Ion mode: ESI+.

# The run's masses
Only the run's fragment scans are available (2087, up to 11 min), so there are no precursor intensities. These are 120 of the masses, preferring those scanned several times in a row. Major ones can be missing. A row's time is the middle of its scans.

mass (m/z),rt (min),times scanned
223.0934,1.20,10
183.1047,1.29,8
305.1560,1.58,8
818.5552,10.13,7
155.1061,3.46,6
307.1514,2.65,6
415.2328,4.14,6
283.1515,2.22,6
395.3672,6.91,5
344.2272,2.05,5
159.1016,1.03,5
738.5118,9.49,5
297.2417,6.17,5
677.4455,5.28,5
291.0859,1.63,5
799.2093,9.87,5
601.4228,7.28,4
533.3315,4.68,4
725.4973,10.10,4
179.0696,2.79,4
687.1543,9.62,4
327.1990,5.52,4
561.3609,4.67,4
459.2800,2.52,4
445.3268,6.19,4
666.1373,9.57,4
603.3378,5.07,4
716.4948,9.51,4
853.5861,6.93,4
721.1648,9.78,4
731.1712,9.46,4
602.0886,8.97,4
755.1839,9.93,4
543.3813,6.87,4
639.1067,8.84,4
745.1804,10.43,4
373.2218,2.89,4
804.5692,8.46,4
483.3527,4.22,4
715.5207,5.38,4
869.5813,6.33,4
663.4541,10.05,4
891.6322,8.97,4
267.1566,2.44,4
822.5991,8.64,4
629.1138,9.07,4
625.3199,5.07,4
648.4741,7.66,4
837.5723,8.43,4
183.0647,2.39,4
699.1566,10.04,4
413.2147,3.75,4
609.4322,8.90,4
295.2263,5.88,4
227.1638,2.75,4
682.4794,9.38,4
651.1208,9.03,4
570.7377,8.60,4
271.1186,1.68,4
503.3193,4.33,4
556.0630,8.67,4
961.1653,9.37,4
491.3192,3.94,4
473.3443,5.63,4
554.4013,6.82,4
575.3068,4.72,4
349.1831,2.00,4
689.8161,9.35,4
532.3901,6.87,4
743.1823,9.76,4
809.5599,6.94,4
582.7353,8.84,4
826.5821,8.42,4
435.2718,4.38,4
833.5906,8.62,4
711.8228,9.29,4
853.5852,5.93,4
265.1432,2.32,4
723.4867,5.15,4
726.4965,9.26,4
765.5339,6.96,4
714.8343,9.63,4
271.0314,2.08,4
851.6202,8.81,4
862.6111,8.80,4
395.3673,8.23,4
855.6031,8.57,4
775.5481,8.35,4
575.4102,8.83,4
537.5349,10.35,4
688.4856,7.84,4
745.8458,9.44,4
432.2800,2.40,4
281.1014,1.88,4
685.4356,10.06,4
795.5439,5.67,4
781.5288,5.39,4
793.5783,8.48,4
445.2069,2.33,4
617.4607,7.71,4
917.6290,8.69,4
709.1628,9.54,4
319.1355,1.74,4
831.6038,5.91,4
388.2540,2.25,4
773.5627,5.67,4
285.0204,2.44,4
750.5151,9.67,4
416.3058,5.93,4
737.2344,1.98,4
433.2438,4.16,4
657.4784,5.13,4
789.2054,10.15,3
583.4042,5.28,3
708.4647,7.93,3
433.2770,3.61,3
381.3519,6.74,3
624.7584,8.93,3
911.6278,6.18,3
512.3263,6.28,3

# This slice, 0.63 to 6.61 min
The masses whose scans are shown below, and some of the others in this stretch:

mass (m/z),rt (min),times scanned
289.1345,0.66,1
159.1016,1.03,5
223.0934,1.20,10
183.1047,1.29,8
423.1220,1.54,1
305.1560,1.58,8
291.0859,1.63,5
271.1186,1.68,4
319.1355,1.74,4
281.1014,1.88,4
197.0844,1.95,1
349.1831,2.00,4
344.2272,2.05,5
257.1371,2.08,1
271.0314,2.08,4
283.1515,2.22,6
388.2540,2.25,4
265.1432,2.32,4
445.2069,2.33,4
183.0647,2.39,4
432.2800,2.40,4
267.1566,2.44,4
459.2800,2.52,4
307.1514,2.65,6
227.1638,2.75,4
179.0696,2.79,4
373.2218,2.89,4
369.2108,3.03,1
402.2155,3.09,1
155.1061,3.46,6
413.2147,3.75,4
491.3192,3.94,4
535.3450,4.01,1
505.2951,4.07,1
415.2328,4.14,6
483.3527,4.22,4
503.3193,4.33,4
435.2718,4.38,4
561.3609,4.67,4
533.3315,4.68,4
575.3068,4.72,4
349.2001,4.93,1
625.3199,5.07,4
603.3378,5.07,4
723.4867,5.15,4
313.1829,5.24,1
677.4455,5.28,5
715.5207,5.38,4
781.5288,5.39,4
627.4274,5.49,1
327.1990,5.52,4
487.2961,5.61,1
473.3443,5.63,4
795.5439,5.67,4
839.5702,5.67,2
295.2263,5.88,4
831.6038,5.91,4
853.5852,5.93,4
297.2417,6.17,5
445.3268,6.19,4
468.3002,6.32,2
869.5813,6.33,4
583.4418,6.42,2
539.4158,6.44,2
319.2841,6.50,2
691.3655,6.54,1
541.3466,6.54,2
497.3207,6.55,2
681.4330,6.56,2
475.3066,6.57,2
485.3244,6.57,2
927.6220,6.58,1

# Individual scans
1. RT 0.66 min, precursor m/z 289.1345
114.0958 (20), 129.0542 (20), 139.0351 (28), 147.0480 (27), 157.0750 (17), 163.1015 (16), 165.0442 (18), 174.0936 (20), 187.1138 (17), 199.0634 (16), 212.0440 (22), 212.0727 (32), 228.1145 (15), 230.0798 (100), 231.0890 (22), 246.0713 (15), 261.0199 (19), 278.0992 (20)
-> Low-mass fragments fit 157.0750 C10H9N2+. No formula scored well. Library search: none.

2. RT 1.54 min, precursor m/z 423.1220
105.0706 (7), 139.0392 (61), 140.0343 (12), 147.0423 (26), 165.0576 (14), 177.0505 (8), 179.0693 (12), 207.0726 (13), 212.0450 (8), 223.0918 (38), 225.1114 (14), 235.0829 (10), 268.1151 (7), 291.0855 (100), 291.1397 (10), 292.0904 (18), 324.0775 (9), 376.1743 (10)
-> Low-mass fragments fit 140.0343 C6H6NO3+, 139.0392 C7H7O3+. No formula scored well. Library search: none.

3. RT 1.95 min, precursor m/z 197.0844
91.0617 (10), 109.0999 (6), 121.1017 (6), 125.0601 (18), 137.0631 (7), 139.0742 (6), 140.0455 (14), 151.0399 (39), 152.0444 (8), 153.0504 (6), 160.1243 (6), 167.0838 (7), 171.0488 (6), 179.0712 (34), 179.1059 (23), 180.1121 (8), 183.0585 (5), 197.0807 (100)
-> Neutral losses: C2H4O2 to 137.0631. No formula scored well. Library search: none.

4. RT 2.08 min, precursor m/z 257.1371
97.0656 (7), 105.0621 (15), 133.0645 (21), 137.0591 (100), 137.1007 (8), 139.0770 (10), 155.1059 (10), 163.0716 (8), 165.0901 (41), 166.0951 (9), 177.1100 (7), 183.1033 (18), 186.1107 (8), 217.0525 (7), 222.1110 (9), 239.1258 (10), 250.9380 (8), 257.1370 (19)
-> Likely formula C13H20O5 ([M+H]+, ion C13H21O5+). This scan alone may not settle the call.
Annotated peaks:
  m/z 133.0645 C9H9O+
  m/z 137.0591 C8H9O2+
  m/z 155.1059 C9H15O2+
  m/z 165.0901 C10H13O2+ (C3H8O3 lost)
  m/z 257.1370 C13H21O5+ precursor

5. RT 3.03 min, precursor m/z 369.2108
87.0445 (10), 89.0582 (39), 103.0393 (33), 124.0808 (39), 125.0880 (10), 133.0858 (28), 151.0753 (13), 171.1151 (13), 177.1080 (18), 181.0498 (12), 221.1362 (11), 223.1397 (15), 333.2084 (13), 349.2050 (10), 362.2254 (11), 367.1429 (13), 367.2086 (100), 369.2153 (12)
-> Low-mass fragments fit 151.0753 C9H11O2+, 133.0858 C6H13O3+, 103.0393 C4H7O3+, 87.0445 C4H7O2+. Possible markers: 133.0858 (polyethylene glycol unit). No formula scored well. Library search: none.

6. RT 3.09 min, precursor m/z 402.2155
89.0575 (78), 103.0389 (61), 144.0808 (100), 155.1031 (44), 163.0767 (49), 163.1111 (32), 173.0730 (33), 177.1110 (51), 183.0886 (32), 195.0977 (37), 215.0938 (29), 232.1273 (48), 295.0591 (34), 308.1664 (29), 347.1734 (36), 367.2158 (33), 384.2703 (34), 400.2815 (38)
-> Low-mass fragments fit 163.1111 C11H15O+, 144.0808 C10H10N+, 103.0389 C4H7O3+. No formula scored well. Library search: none.

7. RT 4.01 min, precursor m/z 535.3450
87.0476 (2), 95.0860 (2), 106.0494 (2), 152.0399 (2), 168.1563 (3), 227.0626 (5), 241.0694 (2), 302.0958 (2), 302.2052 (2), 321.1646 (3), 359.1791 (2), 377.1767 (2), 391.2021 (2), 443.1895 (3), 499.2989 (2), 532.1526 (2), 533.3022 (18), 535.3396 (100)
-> Low-mass fragments fit 106.0494 C3H8NO3+, 95.0860 C7H11+. No formula scored well. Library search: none.

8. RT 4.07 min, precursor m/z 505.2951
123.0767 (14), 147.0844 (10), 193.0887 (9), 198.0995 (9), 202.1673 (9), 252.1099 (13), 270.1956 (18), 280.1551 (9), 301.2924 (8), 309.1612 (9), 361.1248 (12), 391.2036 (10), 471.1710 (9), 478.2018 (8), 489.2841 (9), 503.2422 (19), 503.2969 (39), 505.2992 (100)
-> No formula scored well. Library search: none.

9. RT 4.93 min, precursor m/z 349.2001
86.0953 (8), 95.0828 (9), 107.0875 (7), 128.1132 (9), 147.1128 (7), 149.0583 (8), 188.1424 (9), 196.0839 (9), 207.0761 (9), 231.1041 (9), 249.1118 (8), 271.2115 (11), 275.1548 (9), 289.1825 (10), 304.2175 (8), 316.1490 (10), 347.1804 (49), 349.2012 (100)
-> Low-mass fragments fit 147.1128 C6H15N2O2+. No formula scored well. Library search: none.

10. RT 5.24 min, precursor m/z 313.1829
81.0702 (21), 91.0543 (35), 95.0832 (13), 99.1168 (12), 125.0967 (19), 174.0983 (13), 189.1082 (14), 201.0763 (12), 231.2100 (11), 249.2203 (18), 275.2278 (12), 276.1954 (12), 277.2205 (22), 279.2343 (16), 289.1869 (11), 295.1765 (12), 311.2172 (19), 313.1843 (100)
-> Low-mass fragments fit 99.1168 C7H15+, 91.0543 C7H7+, 81.0702 C6H9+. Possible markers: 91.0543 (benzyl or tropylium). No formula scored well. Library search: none.

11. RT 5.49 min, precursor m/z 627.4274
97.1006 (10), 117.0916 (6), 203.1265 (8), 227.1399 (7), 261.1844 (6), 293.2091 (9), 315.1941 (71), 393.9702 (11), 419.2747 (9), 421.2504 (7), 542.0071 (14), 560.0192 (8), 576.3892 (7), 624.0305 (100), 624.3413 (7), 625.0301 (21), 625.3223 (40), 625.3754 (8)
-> Low-mass fragments fit 97.1006 C7H13+. No formula scored well. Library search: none.

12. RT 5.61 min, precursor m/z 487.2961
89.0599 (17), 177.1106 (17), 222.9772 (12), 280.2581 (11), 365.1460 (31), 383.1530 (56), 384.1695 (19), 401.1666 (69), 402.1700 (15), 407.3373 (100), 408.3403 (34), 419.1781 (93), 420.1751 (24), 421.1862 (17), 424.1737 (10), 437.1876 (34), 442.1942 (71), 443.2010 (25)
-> Neutral losses: SO3 to 407.3373. Low-mass fragments fit 89.0599 C4H9O2+. Possible markers: 89.0599 (polyethylene glycol unit). No formula scored well. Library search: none.

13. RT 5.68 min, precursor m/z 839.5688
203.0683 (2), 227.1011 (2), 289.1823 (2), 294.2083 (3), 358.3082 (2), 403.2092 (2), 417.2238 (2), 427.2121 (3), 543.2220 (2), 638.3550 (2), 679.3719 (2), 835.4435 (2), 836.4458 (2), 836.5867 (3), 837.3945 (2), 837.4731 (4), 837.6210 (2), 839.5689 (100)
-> Tentative composition C41H84NaO15+. This ion alone may not settle the call.

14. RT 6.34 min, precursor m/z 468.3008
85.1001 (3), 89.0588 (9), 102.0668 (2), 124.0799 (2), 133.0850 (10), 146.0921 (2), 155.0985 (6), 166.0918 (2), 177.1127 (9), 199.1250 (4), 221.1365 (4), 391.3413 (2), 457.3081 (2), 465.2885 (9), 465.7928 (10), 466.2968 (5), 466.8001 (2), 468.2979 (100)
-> Low-mass fragments fit 146.0921 C5H12N3O2+, 89.0588 C4H9O2+. Possible markers: 89.0588 (polyethylene glycol unit). No formula scored well. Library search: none.

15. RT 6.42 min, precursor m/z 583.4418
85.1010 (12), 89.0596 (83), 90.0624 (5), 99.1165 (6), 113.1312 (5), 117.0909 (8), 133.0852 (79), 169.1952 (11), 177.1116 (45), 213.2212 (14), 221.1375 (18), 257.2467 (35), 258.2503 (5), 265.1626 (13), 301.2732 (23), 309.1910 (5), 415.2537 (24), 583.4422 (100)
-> [M+H]+ of C30H62O10; a weak lead is Polidocanol, CCCCCCCCCCCCOCCOCCOCCOCCOCCOCCOCCOCCOCCO or something close to it.
Annotated peaks:
  m/z 85.1010 C6H13+
  m/z 89.0596 C4H9O2+
  m/z 99.1165 C7H15+
  m/z 113.1312 C8H17+
  m/z 117.0909 C6H13O2+
  m/z 133.0852 C6H13O3+
  m/z 169.1952 C12H25+
  m/z 177.1116 C8H17O4+
  m/z 213.2212 C14H29O+
  m/z 221.1375 C10H21O5+
  m/z 257.2467 C16H33O2+
  m/z 265.1626 C12H25O6+
  m/z 301.2732 C18H37O3+
  m/z 309.1910 C14H29O7+
  m/z 415.2537 C18H39O10+
  m/z 583.4422 C30H63O10+ precursor

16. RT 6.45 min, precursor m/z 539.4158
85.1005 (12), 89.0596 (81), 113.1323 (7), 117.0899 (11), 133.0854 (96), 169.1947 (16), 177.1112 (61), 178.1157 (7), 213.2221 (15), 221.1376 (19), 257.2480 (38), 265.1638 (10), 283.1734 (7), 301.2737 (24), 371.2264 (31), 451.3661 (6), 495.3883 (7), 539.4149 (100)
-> [M+H]+ of C28H58O9; a weak lead is Octaethylene glycol monododecyl ether, CCCCCCCCCCCCOCCOCCOCCOCCOCCOCCOCCOCCO or something close to it. Likely class: Organooxygen compounds.
Annotated peaks:
  m/z 85.1005 C6H13+
  m/z 89.0596 C4H9O2+
  m/z 113.1323 C8H17+
  m/z 117.0899 C6H13O2+
  m/z 133.0854 C6H13O3+
  m/z 169.1947 C12H25+
  m/z 177.1112 C8H17O4+
  m/z 221.1376 C10H21O5+
  m/z 265.1638 C12H25O6+
  m/z 283.1734 C12H27O7+
  m/z 301.2737 C18H37O3+
  m/z 371.2264 C16H35O9+
  m/z 495.3883 C26H55O8+ (C2H4O lost)
  m/z 539.4149 C28H59O9+ precursor

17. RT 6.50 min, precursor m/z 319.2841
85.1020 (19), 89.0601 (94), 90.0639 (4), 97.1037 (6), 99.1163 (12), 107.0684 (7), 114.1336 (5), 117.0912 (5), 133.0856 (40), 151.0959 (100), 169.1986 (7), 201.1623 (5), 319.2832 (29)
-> [M+H]+ of C18H38O4; a weak lead is Triethylene Glycol Monododecyl Ether, CCCCCCCCCCCCOCCOCCOCCO or something close to it. Likely class: Organooxygen compounds.
Annotated peaks:
  m/z 99.1163 C7H15+
  m/z 117.0912 C6H13O2+
  m/z 151.0959 C6H15O4+
  m/z 319.2832 C18H39O4+ precursor

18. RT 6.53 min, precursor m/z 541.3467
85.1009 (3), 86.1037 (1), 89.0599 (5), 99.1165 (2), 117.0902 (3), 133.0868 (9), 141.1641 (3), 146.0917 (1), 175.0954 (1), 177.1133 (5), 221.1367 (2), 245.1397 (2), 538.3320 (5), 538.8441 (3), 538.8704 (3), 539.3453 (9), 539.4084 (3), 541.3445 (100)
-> Low-mass fragments fit 146.0917 C5H12N3O2+, 99.1165 C7H15+, 89.0599 C4H9O2+, 85.1009 C6H13+. Possible markers: 89.0599 (polyethylene glycol unit). No formula scored well. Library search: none.

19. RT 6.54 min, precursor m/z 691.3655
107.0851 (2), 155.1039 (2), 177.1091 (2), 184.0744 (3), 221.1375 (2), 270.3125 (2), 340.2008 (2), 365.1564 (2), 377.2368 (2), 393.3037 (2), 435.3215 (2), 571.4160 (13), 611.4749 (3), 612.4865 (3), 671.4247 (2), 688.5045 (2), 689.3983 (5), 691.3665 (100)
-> Low-mass fragments fit 107.0851 C8H11+. No formula scored well. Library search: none.

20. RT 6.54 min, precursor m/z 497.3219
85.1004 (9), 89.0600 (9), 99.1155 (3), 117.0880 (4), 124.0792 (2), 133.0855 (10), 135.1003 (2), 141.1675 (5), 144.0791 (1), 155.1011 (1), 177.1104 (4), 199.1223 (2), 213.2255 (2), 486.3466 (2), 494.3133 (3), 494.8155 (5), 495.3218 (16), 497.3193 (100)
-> Low-mass fragments fit 133.0855 C6H13O3+, 89.0600 C4H9O2+, 85.1004 C6H13+. Possible markers: 133.0855 (polyethylene glycol unit), 89.0600 (polyethylene glycol unit). No formula scored well. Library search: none.

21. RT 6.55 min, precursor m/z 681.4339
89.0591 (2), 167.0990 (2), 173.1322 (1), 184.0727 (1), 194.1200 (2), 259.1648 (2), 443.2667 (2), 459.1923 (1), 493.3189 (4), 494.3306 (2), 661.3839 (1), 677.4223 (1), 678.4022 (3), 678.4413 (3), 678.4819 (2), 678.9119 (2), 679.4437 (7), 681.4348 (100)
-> Low-mass fragments fit 173.1322 C13H17+, 89.0591 C4H9O2+. Possible markers: 89.0591 (polyethylene glycol unit). No formula scored well. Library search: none.

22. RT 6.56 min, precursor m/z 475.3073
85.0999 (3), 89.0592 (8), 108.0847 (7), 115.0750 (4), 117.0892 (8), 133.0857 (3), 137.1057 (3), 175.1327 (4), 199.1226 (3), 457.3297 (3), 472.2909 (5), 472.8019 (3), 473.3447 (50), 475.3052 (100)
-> Low-mass fragments fit 133.0857 C6H13O3+, 115.0750 C6H11O2+, 89.0592 C4H9O2+. Possible markers: 89.0592 (polyethylene glycol unit). No formula scored well. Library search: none.

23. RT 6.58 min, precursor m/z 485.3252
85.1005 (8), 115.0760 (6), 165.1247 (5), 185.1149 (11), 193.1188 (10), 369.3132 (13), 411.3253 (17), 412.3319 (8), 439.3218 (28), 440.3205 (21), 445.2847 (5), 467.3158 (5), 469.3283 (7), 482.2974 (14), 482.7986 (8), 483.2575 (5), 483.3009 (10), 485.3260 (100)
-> Composition C30H45O5+; not identified further.

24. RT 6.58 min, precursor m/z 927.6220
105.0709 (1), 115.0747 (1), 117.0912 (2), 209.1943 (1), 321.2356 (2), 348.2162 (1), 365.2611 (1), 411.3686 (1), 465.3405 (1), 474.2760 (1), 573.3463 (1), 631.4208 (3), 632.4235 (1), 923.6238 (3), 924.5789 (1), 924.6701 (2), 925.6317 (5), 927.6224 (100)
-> Low-mass fragments fit 117.0912 C6H13O2+. No formula scored well. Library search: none.

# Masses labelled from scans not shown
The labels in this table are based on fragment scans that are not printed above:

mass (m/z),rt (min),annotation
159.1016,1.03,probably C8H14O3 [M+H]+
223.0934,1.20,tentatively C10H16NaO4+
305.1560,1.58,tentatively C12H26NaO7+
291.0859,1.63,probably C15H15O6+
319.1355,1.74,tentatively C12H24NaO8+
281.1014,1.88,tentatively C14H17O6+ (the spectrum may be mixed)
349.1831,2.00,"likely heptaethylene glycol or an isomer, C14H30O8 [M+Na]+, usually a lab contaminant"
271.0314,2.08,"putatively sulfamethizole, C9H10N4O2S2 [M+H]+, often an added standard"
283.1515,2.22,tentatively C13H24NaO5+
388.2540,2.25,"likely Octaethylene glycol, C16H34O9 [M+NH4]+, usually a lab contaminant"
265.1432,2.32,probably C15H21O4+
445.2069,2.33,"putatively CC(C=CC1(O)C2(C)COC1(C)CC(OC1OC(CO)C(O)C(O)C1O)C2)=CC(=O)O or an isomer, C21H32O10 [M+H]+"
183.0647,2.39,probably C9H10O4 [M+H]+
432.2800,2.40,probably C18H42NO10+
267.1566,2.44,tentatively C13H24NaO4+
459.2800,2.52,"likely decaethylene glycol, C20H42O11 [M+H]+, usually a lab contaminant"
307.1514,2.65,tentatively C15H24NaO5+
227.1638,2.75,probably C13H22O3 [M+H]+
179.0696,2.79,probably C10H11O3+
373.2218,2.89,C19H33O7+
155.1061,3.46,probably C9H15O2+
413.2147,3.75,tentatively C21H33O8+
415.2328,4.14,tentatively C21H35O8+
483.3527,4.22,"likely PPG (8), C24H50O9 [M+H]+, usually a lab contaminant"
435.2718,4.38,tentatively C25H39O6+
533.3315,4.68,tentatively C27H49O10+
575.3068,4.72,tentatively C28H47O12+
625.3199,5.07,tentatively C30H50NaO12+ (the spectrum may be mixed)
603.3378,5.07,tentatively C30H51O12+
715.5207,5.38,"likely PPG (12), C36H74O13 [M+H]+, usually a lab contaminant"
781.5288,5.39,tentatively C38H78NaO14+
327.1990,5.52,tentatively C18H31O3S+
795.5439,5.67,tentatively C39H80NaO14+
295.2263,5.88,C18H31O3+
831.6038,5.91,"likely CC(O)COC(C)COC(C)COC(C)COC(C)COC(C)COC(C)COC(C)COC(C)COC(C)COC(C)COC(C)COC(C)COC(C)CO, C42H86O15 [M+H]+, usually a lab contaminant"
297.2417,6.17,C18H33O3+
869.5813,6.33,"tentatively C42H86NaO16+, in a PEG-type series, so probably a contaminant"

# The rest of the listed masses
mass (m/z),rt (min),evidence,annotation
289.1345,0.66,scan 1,not assigned
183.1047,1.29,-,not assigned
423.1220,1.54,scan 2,not assigned
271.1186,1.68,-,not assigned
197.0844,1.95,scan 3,not assigned
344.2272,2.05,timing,"probably [M+NH4]+ of the molecule that gives 349.1831 (likely heptaethylene glycol or an isomer), usually a lab contaminant"
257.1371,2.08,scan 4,probably C13H20O5 [M+H]+
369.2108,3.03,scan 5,not assigned
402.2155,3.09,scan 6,not assigned
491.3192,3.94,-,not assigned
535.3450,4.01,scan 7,not assigned
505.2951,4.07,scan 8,not assigned
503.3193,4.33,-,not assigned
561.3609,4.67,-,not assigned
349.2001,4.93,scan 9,not assigned
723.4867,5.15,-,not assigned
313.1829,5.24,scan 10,not assigned
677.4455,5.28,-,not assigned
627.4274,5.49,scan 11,not assigned
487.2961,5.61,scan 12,not assigned
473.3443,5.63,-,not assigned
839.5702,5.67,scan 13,tentatively C41H84NaO15+
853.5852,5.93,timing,"probably [M+Na]+ of the molecule that gives 831.6038 (C42H86O15), usually a lab contaminant"
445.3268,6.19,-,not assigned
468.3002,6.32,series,"likely an ethoxylated polymer, in a series with steps of C2H4O"
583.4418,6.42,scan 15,"tentatively Polidocanol or an isomer, C30H62O10 [M+H]+, usually a lab contaminant"
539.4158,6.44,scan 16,"tentatively Octaethylene glycol monododecyl ether or an isomer, C28H58O9 [M+H]+, usually a lab contaminant"
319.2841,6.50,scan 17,"tentatively Triethylene Glycol Monododecyl Ether or an isomer, C18H38O4 [M+H]+, usually a lab contaminant"
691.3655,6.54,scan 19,not assigned
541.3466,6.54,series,"likely an ethoxylated polymer, in a series with steps of C2H4O"
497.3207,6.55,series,"likely an ethoxylated polymer, in a series with steps of C2H4O"
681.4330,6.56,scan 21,not assigned
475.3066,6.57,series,"likely an ethoxylated polymer, in a series with steps of C2H4O"
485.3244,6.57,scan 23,probably C30H45O5+
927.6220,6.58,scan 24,not assigned

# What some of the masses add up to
- At 2.00 min, 2 masses probably come from one molecule, likely heptaethylene glycol or an isomer (C14H30O8), usually a lab contaminant: 349.1831 [M+Na]+ and 344.2272 [M+NH4]+.
- At 5.91 min, 2 masses probably come from one molecule, likely CC(O)COC(C)COC(C)COC(C)COC(C)COC(C)COC(C)COC(C)COC(C)COC(C)COC(C)COC(C)COC(C)COC(C)CO (C42H86O15), usually a lab contaminant: 831.6038 [M+H]+ and 853.5852 [M+Na]+.